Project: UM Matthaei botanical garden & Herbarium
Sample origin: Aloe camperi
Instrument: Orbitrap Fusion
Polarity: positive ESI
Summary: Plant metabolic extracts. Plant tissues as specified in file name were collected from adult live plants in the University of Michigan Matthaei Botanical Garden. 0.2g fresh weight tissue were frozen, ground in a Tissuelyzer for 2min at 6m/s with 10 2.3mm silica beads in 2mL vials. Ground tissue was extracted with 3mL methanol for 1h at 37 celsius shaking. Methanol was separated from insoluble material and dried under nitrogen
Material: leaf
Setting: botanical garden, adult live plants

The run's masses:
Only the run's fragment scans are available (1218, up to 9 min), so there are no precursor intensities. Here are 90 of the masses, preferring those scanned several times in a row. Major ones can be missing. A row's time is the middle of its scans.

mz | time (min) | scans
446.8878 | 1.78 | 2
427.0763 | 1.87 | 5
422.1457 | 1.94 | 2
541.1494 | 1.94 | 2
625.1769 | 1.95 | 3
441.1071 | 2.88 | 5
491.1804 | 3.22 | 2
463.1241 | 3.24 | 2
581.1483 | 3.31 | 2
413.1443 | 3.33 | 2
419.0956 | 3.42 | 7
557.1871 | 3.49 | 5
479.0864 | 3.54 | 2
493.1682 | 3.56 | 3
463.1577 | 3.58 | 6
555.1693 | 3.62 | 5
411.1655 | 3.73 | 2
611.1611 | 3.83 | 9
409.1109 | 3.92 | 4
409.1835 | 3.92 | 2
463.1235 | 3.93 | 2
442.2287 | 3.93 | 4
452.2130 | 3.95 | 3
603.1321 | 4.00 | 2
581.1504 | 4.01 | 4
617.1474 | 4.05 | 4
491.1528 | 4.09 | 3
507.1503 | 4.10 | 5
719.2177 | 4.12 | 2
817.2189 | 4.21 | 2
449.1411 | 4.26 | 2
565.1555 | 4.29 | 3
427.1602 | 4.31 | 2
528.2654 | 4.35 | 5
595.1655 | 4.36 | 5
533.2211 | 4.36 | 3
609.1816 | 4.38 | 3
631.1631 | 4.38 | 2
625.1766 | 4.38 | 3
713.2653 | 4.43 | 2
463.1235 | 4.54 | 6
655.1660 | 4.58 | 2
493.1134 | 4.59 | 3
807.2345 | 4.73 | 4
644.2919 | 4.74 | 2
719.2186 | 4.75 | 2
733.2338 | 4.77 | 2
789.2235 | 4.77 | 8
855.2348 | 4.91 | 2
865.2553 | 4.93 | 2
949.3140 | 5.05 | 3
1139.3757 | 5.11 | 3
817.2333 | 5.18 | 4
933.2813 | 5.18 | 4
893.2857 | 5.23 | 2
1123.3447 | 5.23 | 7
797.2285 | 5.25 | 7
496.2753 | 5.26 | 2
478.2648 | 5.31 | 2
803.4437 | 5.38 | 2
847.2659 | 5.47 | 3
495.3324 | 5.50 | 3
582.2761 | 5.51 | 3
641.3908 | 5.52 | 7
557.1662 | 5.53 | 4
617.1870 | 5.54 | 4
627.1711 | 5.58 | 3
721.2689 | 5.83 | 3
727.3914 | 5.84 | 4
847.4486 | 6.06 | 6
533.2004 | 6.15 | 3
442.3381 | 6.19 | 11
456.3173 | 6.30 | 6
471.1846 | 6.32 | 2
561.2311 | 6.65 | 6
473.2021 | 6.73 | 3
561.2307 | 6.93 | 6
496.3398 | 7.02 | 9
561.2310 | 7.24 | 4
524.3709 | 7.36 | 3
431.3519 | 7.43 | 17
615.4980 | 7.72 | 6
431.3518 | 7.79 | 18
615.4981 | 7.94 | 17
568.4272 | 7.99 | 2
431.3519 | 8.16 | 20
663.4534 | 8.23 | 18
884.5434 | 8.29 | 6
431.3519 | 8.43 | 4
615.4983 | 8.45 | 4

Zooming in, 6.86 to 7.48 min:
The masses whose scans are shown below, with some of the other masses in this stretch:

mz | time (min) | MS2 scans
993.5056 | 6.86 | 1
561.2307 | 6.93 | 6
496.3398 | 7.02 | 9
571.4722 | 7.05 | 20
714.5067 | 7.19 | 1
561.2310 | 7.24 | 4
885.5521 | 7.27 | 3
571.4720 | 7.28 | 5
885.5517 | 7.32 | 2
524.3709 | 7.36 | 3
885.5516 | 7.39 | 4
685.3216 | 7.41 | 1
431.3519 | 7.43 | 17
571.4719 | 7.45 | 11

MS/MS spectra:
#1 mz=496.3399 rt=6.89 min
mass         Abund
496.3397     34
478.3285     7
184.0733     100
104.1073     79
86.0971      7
LPC 16:0, C24H50NO7P, [M+H]+; lysophosphatidylcholine by its class-specific fragments. The spectrum gives chain length, not branching or attachment site.
Annotated peaks:
m/z 496.3397 precursor
m/z 478.3285 C24H49NO6P+ (H2O lost)
m/z 184.0733 C5H15NO4P+
m/z 104.1073 C5H14NO+
m/z 86.0971 C5H12N+

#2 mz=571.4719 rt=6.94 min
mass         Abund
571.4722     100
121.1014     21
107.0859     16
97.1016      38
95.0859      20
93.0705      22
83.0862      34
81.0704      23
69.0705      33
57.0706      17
The ion is C37H63O4+. Estimated probability 0.99. Class: Glycerolipids.
Annotated peaks:
m/z 571.4722 precursor
m/z 121.1014 C9H13+
m/z 107.0859 C8H11+
m/z 97.1016 C7H13+
m/z 95.0859 C7H11+
m/z 93.0705 C7H9+
m/z 83.0862 C6H11+
m/z 81.0704 C6H9+
m/z 69.0705 C5H9+
m/z 57.0706 C4H9+

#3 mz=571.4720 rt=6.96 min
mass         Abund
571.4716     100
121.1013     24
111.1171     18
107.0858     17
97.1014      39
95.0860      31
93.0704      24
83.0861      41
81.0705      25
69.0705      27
The ion is C37H63O4+. Estimated probability 0.99. Class: Glycerolipids.
Annotated peaks:
m/z 571.4716 precursor
m/z 121.1013 C9H13+
m/z 111.1171 C8H15+
m/z 107.0858 C8H11+
m/z 97.1014 C7H13+
m/z 95.0860 C7H11+
m/z 93.0704 C7H9+
m/z 83.0861 C6H11+
m/z 81.0705 C6H9+
m/z 69.0705 C5H9+

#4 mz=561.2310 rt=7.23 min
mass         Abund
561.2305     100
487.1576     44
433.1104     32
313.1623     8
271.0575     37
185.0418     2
Ion C27H38NaO11+, likely [M+Na]+ of C27H38O11; structure open. Estimated probability 0.73.
Annotated peaks:
m/z 561.2305 precursor
m/z 487.1576 C23H28NaO10+ (C4H10O lost)
m/z 433.1104 C19H22NaO10+ (C8H16O lost)
m/z 313.1623 C14H26NaO6+
m/z 271.0575 C13H12NaO5+
m/z 185.0418 C6H10NaO5+

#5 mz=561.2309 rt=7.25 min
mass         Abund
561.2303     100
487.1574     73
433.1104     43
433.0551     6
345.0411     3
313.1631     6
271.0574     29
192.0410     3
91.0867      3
Ion C27H38NaO11+, likely [M+Na]+ of C27H38O11; structure open. Estimated probability 0.73.
Annotated peaks:
m/z 561.2303 precursor
m/z 487.1574 C23H28NaO10+ (C4H10O lost)
m/z 433.1104 C19H22NaO10+ (C8H16O lost)
m/z 313.1631 C14H26NaO6+
m/z 271.0574 C13H12NaO5+

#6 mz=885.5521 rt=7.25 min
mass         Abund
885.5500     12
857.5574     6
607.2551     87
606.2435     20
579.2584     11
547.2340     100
Tentatively Pheophytin-b, C=Cc1c(C)c2cc3nc(c4c5[nH]c(cc6nc(cc1[nH]2)C(C=O)=C6CC)c(C)c5C(=O)C4C(=O)OC)C(CCC(=O)OCC=C(C)CCCC(C)CCCC(C)CCCC(C)C)C3C or a related isomer (C55H72N4O6, [M+H]+). Estimated probability 0.66. Class: Tetrapyrroles and derivatives.
Annotated peaks:
m/z 885.5500 precursor
m/z 857.5574 C54H73N4O5+ (CO lost)
m/z 607.2551 C35H35N4O6+
m/z 579.2584 C34H35N4O5+
m/z 547.2340 C33H31N4O4+

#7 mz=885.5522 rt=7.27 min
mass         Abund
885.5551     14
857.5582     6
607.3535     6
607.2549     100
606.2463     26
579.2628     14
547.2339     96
Tentatively Pheophytin-b, C=Cc1c(C)c2cc3nc(c4c5[nH]c(cc6nc(cc1[nH]2)C(C=O)=C6CC)c(C)c5C(=O)C4C(=O)OC)C(CCC(=O)OCC=C(C)CCCC(C)CCCC(C)CCCC(C)C)C3C or a related isomer (C55H72N4O6, [M+H]+). Estimated probability 0.66. Class: Tetrapyrroles and derivatives.
Annotated peaks:
m/z 885.5551 precursor
m/z 857.5582 C54H73N4O5+ (CO lost)
m/z 607.3535 C39H47N2O4+
m/z 607.2549 C35H35N4O6+
m/z 606.2463 C35H34N4O6+•
m/z 579.2628 C34H35N4O5+
m/z 547.2339 C33H31N4O4+

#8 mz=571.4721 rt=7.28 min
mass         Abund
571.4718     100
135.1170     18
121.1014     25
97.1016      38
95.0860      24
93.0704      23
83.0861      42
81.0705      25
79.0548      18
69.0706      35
Best ion formula, uncertain: C37H63O4+.
Annotated peaks:
m/z 571.4718 precursor
m/z 135.1170 C10H15+
m/z 121.1014 C9H13+
m/z 97.1016 C7H13+
m/z 95.0860 C7H11+
m/z 93.0704 C7H9+
m/z 83.0861 C6H11+
m/z 81.0705 C6H9+
m/z 79.0548 C6H7+
m/z 69.0706 C5H9+

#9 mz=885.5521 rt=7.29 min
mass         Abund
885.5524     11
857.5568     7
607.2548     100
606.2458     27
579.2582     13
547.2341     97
Tentatively Pheophytin-b, C=Cc1c(C)c2cc3nc(c4c5[nH]c(cc6nc(cc1[nH]2)C(C=O)=C6CC)c(C)c5C(=O)C4C(=O)OC)C(CCC(=O)OCC=C(C)CCCC(C)CCCC(C)CCCC(C)C)C3C or a related isomer (C55H72N4O6, [M+H]+). Estimated probability 0.67. Class: Tetrapyrroles and derivatives.
Annotated peaks:
m/z 885.5524 precursor
m/z 857.5568 C54H73N4O5+ (CO lost)
m/z 607.2548 C35H35N4O6+
m/z 606.2458 C35H34N4O6+•
m/z 579.2582 C34H35N4O5+
m/z 547.2341 C33H31N4O4+

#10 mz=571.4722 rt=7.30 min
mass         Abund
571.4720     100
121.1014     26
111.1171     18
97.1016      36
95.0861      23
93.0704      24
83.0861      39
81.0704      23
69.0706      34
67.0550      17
Best ion formula, uncertain: C37H63O4+.
Annotated peaks:
m/z 571.4720 precursor
m/z 121.1014 C9H13+
m/z 111.1171 C8H15+
m/z 97.1016 C7H13+
m/z 95.0861 C7H11+
m/z 93.0704 C7H9+
m/z 83.0861 C6H11+
m/z 81.0704 C6H9+
m/z 69.0706 C5H9+
m/z 67.0550 C5H7+

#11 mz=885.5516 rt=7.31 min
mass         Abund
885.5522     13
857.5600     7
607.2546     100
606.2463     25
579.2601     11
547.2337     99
Tentatively Pheophytin-b, C=Cc1c(C)c2cc3nc(c4c5[nH]c(cc6nc(cc1[nH]2)C(C=O)=C6CC)c(C)c5C(=O)C4C(=O)OC)C(CCC(=O)OCC=C(C)CCCC(C)CCCC(C)CCCC(C)C)C3C or a related isomer (C55H72N4O6, [M+H]+). Estimated probability 0.67. Class: Tetrapyrroles and derivatives.
Annotated peaks:
m/z 885.5522 precursor
m/z 857.5600 C54H73N4O5+ (CO lost)
m/z 607.2546 C35H35N4O6+
m/z 606.2463 C35H34N4O6+•
m/z 579.2601 C34H35N4O5+
m/z 547.2337 C33H31N4O4+

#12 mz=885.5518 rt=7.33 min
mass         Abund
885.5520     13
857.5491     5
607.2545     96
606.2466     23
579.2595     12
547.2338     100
Tentatively Pheophytin-b, C=Cc1c(C)c2cc3nc(c4c5[nH]c(cc6nc(cc1[nH]2)C(C=O)=C6CC)c(C)c5C(=O)C4C(=O)OC)C(CCC(=O)OCC=C(C)CCCC(C)CCCC(C)CCCC(C)C)C3C or a related isomer (C55H72N4O6, [M+H]+). Estimated probability 0.67. Class: Tetrapyrroles and derivatives.
Annotated peaks:
m/z 885.5520 precursor
m/z 607.2545 C35H35N4O6+
m/z 606.2466 C35H34N4O6+•
m/z 579.2595 C34H35N4O5+
m/z 547.2338 C33H31N4O4+

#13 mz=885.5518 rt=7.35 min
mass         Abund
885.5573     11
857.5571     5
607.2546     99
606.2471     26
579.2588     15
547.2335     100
Tentatively Pheophytin-b, C=Cc1c(C)c2cc3nc(c4c5[nH]c(cc6nc(cc1[nH]2)C(C=O)=C6CC)c(C)c5C(=O)C4C(=O)OC)C(CCC(=O)OCC=C(C)CCCC(C)CCCC(C)CCCC(C)C)C3C or a related isomer (C55H72N4O6, [M+H]+). Estimated probability 0.67. Class: Tetrapyrroles and derivatives.
Annotated peaks:
m/z 885.5573 precursor
m/z 857.5571 C54H73N4O5+ (CO lost)
m/z 607.2546 C35H35N4O6+
m/z 606.2471 C35H34N4O6+•
m/z 579.2588 C34H35N4O5+
m/z 547.2335 C33H31N4O4+

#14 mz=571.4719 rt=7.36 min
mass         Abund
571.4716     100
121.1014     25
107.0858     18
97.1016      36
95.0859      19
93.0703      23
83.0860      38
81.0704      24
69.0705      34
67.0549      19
Best ion formula, uncertain: C37H63O4+.
Annotated peaks:
m/z 571.4716 precursor
m/z 121.1014 C9H13+
m/z 107.0858 C8H11+
m/z 97.1016 C7H13+
m/z 95.0859 C7H11+
m/z 93.0703 C7H9+
m/z 83.0860 C6H11+
m/z 81.0704 C6H9+
m/z 69.0705 C5H9+
m/z 67.0549 C5H7+

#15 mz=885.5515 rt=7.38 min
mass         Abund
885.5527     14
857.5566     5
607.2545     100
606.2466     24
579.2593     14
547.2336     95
Tentatively Pheophytin-b, C=Cc1c(C)c2cc3nc(c4c5[nH]c(cc6nc(cc1[nH]2)C(C=O)=C6CC)c(C)c5C(=O)C4C(=O)OC)C(CCC(=O)OCC=C(C)CCCC(C)CCCC(C)CCCC(C)C)C3C or a related isomer (C55H72N4O6, [M+H]+). Estimated probability 0.67. Class: Tetrapyrroles and derivatives.
Annotated peaks:
m/z 885.5527 precursor
m/z 857.5566 C54H73N4O5+ (CO lost)
m/z 607.2545 C35H35N4O6+
m/z 606.2466 C35H34N4O6+•
m/z 579.2593 C34H35N4O5+
m/z 547.2336 C33H31N4O4+

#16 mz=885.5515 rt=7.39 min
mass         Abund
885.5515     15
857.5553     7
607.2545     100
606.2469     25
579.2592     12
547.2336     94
Tentatively Pheophytin-b, C=Cc1c(C)c2cc3nc(c4c5[nH]c(cc6nc(cc1[nH]2)C(C=O)=C6CC)c(C)c5C(=O)C4C(=O)OC)C(CCC(=O)OCC=C(C)CCCC(C)CCCC(C)CCCC(C)C)C3C or a related isomer (C55H72N4O6, [M+H]+). Estimated probability 0.67. Class: Tetrapyrroles and derivatives.
Annotated peaks:
m/z 885.5515 precursor
m/z 857.5553 C54H73N4O5+ (CO lost)
m/z 607.2545 C35H35N4O6+
m/z 606.2469 C35H34N4O6+•
m/z 579.2592 C34H35N4O5+
m/z 547.2336 C33H31N4O4+

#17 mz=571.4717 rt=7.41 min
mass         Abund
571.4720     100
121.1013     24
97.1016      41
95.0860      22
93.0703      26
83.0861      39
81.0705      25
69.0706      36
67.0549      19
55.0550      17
Best ion formula, uncertain: C37H63O4+.
Annotated peaks:
m/z 571.4720 precursor
m/z 121.1013 C9H13+
m/z 97.1016 C7H13+
m/z 95.0860 C7H11+
m/z 93.0703 C7H9+
m/z 83.0861 C6H11+
m/z 81.0705 C6H9+
m/z 69.0706 C5H9+
m/z 67.0549 C5H7+
m/z 55.0550 C4H7+

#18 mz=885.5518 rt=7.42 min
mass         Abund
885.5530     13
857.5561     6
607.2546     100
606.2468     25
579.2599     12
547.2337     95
Tentatively Pheophytin-b, C=Cc1c(C)c2cc3nc(c4c5[nH]c(cc6nc(cc1[nH]2)C(C=O)=C6CC)c(C)c5C(=O)C4C(=O)OC)C(CCC(=O)OCC=C(C)CCCC(C)CCCC(C)CCCC(C)C)C3C or a related isomer (C55H72N4O6, [M+H]+). Estimated probability 0.67. Class: Tetrapyrroles and derivatives.
Annotated peaks:
m/z 885.5530 precursor
m/z 857.5561 C54H73N4O5+ (CO lost)
m/z 607.2546 C35H35N4O6+
m/z 606.2468 C35H34N4O6+•
m/z 579.2599 C34H35N4O5+
m/z 547.2337 C33H31N4O4+

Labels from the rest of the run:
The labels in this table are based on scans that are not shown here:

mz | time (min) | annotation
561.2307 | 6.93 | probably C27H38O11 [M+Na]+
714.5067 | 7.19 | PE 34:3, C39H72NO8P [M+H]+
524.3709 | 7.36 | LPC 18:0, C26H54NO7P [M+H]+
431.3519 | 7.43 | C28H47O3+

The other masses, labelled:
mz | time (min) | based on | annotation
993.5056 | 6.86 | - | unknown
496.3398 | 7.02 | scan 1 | LPC 16:0, C24H50NO7P [M+H]+
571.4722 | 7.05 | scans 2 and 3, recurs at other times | C37H63O4+ (perhaps background, or a peak's tail)
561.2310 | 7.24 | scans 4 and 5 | probably C27H38O11 [M+Na]+
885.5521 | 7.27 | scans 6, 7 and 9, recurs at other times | tentatively Pheophytin-b or an isomer, C55H72N4O6 [M+H]+ (perhaps background, or a peak's tail)
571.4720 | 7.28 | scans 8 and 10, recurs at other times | tentatively C37H63O4+ (perhaps background, or a peak's tail)
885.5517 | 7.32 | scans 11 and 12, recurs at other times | tentatively Pheophytin-b or an isomer, C55H72N4O6 [M+H]+ (perhaps background, or a peak's tail)
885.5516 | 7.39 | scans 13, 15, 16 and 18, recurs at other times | tentatively Pheophytin-b or an isomer, C55H72N4O6 [M+H]+ (perhaps background, or a peak's tail)
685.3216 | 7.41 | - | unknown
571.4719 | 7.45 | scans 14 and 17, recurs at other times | tentatively C37H63O4+ (perhaps background, or a peak's tail)